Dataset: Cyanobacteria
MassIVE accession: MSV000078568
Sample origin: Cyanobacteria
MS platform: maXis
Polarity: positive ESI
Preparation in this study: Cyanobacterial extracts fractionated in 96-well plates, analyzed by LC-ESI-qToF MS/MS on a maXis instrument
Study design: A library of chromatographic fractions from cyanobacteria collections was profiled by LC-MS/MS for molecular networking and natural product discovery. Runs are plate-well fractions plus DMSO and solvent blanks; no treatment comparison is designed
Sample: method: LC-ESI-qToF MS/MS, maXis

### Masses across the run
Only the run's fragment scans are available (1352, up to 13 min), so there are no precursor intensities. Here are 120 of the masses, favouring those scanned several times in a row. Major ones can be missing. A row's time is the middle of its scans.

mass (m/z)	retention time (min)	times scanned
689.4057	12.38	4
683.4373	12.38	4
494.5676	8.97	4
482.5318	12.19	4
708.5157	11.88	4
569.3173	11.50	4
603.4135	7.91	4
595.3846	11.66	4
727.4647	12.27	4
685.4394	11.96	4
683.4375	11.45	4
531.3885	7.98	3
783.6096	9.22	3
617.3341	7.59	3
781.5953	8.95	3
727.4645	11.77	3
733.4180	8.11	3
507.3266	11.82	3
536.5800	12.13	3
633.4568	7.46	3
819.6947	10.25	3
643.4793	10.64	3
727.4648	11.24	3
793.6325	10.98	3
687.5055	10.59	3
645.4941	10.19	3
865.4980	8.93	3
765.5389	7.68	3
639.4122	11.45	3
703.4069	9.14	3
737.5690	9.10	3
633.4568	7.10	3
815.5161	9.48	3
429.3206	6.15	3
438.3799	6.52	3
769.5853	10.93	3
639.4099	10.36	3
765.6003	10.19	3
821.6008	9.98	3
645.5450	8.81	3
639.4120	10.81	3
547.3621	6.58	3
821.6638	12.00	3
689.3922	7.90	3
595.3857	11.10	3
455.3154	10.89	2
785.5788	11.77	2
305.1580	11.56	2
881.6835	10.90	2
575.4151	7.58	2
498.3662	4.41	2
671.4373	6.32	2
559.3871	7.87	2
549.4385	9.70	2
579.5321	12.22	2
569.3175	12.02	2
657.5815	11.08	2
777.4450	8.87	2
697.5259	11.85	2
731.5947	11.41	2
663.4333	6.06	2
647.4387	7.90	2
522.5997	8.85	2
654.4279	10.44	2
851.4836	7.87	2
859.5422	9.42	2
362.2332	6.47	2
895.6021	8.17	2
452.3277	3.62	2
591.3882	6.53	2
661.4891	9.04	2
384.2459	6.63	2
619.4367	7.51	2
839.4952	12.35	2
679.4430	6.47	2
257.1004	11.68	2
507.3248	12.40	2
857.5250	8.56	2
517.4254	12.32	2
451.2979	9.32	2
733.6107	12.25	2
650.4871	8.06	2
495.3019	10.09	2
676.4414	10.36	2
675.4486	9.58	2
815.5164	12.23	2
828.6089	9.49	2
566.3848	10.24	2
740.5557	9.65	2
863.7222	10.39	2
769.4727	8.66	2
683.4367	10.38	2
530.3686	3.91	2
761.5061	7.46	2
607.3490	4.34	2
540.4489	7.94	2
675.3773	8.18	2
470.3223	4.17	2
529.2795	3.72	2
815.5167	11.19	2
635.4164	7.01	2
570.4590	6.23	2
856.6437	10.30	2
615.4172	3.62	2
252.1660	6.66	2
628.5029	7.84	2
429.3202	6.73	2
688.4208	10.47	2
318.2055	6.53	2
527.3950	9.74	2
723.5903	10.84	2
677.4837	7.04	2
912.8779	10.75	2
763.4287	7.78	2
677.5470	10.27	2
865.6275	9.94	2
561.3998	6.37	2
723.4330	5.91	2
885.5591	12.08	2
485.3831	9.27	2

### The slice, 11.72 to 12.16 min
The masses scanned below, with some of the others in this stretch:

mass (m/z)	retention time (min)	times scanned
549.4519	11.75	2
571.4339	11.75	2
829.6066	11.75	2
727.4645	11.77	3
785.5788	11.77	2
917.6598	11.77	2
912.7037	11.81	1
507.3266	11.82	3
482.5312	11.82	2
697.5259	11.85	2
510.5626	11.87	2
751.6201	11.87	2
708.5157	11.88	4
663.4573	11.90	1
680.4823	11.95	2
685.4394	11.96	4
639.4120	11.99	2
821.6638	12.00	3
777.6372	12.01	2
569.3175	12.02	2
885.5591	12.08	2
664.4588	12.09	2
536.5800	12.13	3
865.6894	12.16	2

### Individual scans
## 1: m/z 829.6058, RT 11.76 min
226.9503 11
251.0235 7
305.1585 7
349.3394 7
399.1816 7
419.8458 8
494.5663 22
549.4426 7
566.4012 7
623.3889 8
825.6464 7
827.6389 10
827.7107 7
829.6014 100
Best ion formula, uncertain: C44H86NaO12+. This ion alone may not settle the call.

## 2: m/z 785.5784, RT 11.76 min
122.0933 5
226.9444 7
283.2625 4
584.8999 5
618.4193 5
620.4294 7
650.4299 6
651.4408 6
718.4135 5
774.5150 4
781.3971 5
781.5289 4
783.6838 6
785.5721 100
Best ion formula, uncertain: C42H82NaO11+. This ion alone may not settle the call.

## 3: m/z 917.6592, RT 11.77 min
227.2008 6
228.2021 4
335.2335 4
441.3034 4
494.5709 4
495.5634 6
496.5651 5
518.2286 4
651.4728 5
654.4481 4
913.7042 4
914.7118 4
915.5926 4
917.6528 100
The ion is C48H94NaO14+. This ion alone may not settle the call.

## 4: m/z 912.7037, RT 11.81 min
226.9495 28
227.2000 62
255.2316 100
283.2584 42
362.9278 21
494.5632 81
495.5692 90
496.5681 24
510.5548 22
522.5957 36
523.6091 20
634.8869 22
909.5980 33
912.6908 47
Best ion formula, uncertain: C48H98NO14+. This scan alone may not settle the call.

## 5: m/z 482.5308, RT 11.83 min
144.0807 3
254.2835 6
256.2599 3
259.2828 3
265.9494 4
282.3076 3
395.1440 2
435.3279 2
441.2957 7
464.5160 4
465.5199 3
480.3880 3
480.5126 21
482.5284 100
Likely inorganic or metal-containing ion. This scan alone may not settle the call. Confidence 0.67.

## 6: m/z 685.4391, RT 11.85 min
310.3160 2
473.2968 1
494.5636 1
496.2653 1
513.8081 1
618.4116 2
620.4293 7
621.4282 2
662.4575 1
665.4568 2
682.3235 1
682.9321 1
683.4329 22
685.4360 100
The ion is C42H63NaO4P+. This ion alone may not settle the call.

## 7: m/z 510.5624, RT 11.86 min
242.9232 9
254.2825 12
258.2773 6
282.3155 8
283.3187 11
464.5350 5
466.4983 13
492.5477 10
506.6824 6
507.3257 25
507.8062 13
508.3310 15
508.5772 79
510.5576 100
The ion is C34H72NO+. This scan alone may not settle the call.

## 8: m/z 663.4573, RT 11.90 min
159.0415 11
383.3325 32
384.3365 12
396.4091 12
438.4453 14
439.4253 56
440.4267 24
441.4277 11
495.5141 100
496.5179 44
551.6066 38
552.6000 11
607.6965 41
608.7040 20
Best ion formula, uncertain: C42H64O4P+. This scan alone may not settle the call.

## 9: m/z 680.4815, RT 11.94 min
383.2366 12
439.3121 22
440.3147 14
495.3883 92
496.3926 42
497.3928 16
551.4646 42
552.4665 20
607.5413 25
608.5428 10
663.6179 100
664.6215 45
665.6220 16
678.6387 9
Best ion formula, uncertain: C42H67NO4P+. This scan alone may not settle the call.

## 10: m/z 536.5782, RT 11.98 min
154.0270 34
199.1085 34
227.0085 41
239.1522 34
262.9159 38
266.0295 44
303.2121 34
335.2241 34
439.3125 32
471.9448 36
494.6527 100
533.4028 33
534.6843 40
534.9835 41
Best ion formula, uncertain: C36H74NO+. This scan alone may not settle the call.

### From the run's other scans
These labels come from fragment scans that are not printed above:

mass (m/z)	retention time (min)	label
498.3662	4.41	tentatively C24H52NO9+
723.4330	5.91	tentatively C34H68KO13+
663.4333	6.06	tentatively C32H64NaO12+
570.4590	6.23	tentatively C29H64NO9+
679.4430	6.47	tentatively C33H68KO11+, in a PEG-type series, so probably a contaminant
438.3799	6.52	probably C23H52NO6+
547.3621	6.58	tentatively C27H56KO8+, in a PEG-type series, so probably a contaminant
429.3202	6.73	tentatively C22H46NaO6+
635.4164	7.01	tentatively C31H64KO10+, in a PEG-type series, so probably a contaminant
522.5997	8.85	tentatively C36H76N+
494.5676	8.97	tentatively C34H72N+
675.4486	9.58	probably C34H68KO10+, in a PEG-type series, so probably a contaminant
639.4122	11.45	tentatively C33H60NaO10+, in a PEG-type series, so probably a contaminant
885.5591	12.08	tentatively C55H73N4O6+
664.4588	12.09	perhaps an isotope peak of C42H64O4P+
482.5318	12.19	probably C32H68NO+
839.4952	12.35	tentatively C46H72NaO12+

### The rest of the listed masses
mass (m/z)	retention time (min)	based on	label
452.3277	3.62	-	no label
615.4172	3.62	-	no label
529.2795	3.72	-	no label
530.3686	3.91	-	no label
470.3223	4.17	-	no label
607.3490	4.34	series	probably a PEG-type polymer or detergent, in a series 44.026 Da apart in neutral mass
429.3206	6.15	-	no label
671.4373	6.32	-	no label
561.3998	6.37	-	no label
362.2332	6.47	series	probably a PEG-type polymer or detergent, in a series 44.026 Da apart in neutral mass
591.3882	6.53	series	probably a PEG-type polymer or detergent, in a series 44.026 Da apart in neutral mass
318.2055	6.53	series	probably a PEG-type polymer or detergent, in a series 44.026 Da apart in neutral mass
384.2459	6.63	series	probably a PEG-type polymer or detergent, in a series 44.026 Da apart in neutral mass
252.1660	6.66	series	probably a PEG-type polymer or detergent, in a series 44.026 Da apart in neutral mass
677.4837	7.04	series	probably a PEG-type polymer or detergent, in a series 44.026 Da apart in neutral mass
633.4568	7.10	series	probably a PEG-type polymer or detergent, in a series 44.026 Da apart in neutral mass
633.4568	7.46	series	probably a PEG-type polymer or detergent, in a series 44.026 Da apart in neutral mass
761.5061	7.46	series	probably a PEG-type polymer or detergent, in a series 44.026 Da apart in neutral mass
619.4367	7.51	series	probably a PEG-type polymer or detergent, in a series 44.026 Da apart in neutral mass
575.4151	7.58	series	probably a PEG-type polymer or detergent, in a series 44.026 Da apart in neutral mass
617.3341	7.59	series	probably a PEG-type polymer or detergent, in a series 44.026 Da apart in neutral mass
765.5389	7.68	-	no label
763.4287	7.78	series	probably a PEG-type polymer or detergent, in a series 44.026 Da apart in neutral mass
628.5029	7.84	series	probably a PEG-type polymer or detergent, in a series 44.026 Da apart in neutral mass
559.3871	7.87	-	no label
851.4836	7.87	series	probably a PEG-type polymer or detergent, in a series 44.026 Da apart in neutral mass
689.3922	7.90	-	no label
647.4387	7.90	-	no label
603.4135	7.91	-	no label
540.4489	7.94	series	probably a PEG-type polymer or detergent, in a series 44.026 Da apart in neutral mass
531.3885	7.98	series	probably a PEG-type polymer or detergent, in a series 44.026 Da apart in neutral mass
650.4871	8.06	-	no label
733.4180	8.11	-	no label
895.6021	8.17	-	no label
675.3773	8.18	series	probably a PEG-type polymer or detergent, in a series 44.026 Da apart in neutral mass
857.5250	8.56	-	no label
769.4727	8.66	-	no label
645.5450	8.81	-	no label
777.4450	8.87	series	probably a PEG-type polymer or detergent, in a series 44.026 Da apart in neutral mass
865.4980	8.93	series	probably a PEG-type polymer or detergent, in a series 44.026 Da apart in neutral mass
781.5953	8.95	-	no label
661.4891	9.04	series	probably a PEG-type polymer or detergent, in a series 44.026 Da apart in neutral mass
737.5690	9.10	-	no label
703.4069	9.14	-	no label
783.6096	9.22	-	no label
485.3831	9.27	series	probably a PEG-type polymer or detergent, in a series 44.026 Da apart in neutral mass
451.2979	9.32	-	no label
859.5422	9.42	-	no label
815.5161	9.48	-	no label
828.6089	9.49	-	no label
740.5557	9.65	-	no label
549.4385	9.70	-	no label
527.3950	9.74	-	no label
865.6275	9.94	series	probably a PEG-type polymer or detergent, in a series 44.026 Da apart in neutral mass
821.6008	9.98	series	probably a PEG-type polymer or detergent, in a series 44.026 Da apart in neutral mass
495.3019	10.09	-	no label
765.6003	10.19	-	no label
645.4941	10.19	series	probably a PEG-type polymer or detergent, in a series 44.026 Da apart in neutral mass
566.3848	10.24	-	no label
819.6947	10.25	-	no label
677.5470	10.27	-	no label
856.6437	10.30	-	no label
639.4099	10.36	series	probably a PEG-type polymer or detergent, in a series 44.026 Da apart in neutral mass
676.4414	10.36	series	probably a PEG-type polymer or detergent, in a series 44.026 Da apart in neutral mass
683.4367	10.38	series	probably a PEG-type polymer or detergent, in a series 44.026 Da apart in neutral mass
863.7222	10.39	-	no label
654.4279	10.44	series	probably a PEG-type polymer or detergent, in a series 44.026 Da apart in neutral mass
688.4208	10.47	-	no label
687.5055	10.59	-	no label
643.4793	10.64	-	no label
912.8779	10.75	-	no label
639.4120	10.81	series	probably a PEG-type polymer or detergent, in a series 44.026 Da apart in neutral mass
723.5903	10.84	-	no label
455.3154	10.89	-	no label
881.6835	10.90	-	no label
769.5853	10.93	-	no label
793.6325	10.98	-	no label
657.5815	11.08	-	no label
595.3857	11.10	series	probably a PEG-type polymer or detergent, in a series 44.026 Da apart in neutral mass
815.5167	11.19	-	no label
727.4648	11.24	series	probably a PEG-type polymer or detergent, in a series 44.026 Da apart in neutral mass
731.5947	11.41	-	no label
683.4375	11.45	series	probably a PEG-type polymer or detergent, in a series 44.026 Da apart in neutral mass
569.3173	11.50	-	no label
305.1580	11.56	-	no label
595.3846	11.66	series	probably a PEG-type polymer or detergent, in a series 44.026 Da apart in neutral mass
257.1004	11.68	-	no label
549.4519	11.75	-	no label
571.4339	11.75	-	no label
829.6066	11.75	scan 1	tentatively C44H86NaO12+
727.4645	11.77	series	probably a PEG-type polymer or detergent, in a series 44.026 Da apart in neutral mass
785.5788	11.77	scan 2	tentatively C42H82NaO11+
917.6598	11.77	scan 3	probably C48H94NaO14+
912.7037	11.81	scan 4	tentatively C48H98NO14+
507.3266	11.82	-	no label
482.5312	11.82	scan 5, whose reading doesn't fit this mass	no label
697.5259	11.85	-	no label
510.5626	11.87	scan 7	probably C34H72NO+
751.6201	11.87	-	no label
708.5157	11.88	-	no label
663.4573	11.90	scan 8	tentatively C42H64O4P+
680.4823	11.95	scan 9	tentatively C42H67NO4P+
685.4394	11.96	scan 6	probably C42H63NaO4P+
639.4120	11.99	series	probably a PEG-type polymer or detergent, in a series 44.026 Da apart in neutral mass
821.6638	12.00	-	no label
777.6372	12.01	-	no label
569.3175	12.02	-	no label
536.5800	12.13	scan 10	tentatively C36H74NO+
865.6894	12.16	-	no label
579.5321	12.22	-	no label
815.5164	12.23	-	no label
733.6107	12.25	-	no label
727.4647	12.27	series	probably a PEG-type polymer or detergent, in a series 44.026 Da apart in neutral mass
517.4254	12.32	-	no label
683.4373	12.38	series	probably a PEG-type polymer or detergent, in a series 44.026 Da apart in neutral mass
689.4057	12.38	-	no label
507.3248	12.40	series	probably a PEG-type polymer or detergent, in a series 44.026 Da apart in neutral mass